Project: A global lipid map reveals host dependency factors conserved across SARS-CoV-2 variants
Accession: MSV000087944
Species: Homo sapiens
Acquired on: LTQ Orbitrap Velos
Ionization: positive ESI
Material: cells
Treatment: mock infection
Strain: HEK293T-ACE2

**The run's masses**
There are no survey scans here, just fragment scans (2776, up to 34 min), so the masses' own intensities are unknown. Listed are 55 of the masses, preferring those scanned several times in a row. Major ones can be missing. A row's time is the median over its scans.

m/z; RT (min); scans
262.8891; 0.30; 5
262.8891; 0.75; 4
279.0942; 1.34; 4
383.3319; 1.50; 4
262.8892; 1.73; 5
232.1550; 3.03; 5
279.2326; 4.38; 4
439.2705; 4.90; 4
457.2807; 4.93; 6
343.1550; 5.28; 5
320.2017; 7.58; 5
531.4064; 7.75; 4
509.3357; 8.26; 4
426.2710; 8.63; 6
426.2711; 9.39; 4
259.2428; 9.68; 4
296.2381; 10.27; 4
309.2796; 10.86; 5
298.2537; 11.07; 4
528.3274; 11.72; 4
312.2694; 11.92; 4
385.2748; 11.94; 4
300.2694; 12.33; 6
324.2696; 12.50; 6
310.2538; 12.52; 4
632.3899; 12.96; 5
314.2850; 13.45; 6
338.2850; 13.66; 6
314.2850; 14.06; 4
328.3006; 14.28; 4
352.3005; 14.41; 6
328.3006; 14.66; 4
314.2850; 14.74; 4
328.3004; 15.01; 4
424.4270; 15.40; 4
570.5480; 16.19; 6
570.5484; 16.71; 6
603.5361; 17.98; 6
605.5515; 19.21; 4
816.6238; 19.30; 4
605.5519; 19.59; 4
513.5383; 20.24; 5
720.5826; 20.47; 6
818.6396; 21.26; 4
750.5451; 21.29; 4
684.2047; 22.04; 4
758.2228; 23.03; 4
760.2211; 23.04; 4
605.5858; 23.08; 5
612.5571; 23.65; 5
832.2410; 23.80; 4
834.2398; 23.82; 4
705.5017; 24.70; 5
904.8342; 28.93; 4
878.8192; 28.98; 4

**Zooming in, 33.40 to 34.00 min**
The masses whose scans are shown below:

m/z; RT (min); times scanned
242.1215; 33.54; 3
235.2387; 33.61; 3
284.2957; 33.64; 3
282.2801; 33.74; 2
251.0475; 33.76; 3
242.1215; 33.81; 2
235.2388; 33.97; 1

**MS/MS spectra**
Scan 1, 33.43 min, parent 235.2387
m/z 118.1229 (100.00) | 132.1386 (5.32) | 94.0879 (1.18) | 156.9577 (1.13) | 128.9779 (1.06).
Ion formula probably C12H31N2O2+. Confidence 0.74.
Peak formulas, by exact mass: 118.1229: C6H16NO+ | 132.1386: C7H18NO+

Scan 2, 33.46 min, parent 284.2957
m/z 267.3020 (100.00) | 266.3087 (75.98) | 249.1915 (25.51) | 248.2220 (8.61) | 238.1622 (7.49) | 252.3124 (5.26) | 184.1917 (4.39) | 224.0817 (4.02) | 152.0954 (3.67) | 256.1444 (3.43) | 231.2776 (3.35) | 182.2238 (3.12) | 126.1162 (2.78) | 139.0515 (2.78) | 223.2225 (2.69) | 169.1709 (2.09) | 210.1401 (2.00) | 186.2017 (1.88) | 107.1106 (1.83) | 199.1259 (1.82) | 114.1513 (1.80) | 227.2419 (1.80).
Ion formula probably C18H38NO+. Some main peaks are unassigned, so the spectrum may be mixed.

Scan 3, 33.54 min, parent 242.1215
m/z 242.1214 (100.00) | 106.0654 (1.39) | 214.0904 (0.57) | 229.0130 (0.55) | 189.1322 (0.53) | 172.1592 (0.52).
Likely formula C12H19NO2S ([M+H]+, ion C12H20NO2S+). A better scan would help confirm this. Confidence 0.70.
Peak formulas, by exact mass: 106.0654: C7H8N+ | 214.0904: C10H16NO2S+ (C2H4 lost) | 242.1214: C12H20NO2S+ precursor

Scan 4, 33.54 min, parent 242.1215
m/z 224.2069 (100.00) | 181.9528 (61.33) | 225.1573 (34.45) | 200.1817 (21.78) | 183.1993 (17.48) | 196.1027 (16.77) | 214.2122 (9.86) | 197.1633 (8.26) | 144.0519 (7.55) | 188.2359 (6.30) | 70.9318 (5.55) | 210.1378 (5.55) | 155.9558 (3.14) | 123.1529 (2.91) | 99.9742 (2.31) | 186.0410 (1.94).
Ion formula probably C12H20NO2S+. A better scan would help confirm this. Some main peaks are unassigned, so the spectrum may be mixed.

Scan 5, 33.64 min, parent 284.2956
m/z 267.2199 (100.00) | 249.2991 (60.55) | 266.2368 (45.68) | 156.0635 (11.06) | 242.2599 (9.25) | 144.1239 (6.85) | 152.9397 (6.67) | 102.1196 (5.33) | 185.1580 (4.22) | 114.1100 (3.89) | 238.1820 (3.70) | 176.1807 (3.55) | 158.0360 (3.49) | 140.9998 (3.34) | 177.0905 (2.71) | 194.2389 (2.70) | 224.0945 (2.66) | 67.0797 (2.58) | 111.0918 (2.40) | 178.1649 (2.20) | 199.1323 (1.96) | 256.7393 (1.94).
Ion formula probably C18H38NO+. Some main peaks are unassigned, so the spectrum may be mixed.

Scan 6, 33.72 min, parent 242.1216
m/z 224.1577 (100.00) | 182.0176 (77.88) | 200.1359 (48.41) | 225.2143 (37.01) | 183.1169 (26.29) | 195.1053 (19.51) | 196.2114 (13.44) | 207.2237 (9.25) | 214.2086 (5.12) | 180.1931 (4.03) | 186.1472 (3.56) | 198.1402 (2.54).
Ion formula probably C12H20NO2S+. A better scan would help confirm this. Some main peaks are unassigned, so the spectrum may be mixed.

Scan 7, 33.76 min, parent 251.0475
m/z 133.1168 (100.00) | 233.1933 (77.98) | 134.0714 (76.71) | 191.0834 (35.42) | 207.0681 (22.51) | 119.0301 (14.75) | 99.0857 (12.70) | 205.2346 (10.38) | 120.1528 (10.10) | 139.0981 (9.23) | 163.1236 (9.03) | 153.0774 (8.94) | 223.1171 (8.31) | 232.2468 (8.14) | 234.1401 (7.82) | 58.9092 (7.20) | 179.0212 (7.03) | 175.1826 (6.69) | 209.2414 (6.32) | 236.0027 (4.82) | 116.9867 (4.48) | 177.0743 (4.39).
Formula: undetermined. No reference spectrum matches.

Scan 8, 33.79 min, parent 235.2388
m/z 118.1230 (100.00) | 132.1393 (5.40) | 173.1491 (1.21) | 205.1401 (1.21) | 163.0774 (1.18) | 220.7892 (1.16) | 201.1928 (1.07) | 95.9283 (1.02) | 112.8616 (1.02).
Ion formula probably C12H31N2O2+. Confidence 0.81.
Peak formulas, by exact mass: 118.1230: C6H16NO+ | 132.1393: C7H18NO+

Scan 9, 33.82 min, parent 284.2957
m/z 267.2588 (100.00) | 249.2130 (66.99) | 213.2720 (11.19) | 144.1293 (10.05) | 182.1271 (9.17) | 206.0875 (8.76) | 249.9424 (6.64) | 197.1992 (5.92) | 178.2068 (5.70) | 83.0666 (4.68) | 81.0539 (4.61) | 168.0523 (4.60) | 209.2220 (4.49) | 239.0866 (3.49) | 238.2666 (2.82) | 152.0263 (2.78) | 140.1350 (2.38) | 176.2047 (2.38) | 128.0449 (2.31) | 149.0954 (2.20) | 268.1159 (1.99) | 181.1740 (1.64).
Ion formula probably C18H38NO+. Some main peaks are unassigned, so the spectrum may be mixed.

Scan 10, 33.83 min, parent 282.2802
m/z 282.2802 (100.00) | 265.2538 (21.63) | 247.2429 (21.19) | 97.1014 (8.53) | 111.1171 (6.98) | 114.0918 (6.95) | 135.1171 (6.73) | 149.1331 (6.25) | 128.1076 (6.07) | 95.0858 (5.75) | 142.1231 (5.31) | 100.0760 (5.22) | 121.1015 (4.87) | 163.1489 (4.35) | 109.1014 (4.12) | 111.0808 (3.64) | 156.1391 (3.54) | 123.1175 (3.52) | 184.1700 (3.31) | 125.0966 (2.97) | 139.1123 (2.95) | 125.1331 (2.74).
Tentatively the lipid FA 18:1 amide (C18H35NO, [M+H]+). Confidence 0.61.
Peak formulas, by exact mass: 95.0858: C7H11+ | 97.1014: C7H13+ | 100.0760: C5H10NO+ | 109.1014: C8H13+ | 111.0808: C7H11O+ | 111.1171: C8H15+ | 114.0918: C6H12NO+ | 121.1015: C9H13+ | 123.1175: C9H15+ | 125.0966: C8H13O+ | 125.1331: C9H17+ | 128.1076: C7H14NO+ | 135.1171: C10H15+ | 139.1123: C9H15O+ | 142.1231: C8H16NO+ | 149.1331: C11H17+ | 156.1391: C9H18NO+ | 184.1700: C11H22NO+ (C7H14 lost) | 247.2429: C18H31+ (H2O + NH3 lost) | 265.2538: C18H33O+ (NH3 lost) | 282.2802: C18H36NO+ precursor

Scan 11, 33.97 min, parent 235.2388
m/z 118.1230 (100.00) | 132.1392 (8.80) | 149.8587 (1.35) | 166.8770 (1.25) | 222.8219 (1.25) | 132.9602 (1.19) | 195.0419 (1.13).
Ion formula probably C12H31N2O2+. Confidence 0.54.
Peak formulas, by exact mass: 118.1230: C6H16NO+ | 132.1392: C7H18NO+

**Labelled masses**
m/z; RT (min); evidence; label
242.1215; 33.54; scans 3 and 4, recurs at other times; probably C12H19NO2S [M+H]+ (perhaps background, or a peak's tail)
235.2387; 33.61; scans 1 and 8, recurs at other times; tentatively C12H31N2O2+ (perhaps background, or a peak's tail)
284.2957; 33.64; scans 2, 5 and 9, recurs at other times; tentatively C18H38NO+ (the spectrum may be mixed) (perhaps background, or a peak's tail)
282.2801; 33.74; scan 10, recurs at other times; tentatively FA 18:1 amide, C18H35NO [M+H]+, usually a lab contaminant (perhaps background, or a peak's tail)
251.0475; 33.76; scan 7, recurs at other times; no label (perhaps background, or a peak's tail)
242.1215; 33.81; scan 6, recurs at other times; tentatively C12H20NO2S+ (the spectrum may be mixed) (perhaps background, or a peak's tail)
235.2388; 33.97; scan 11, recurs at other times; tentatively C12H31N2O2+ (perhaps background, or a peak's tail)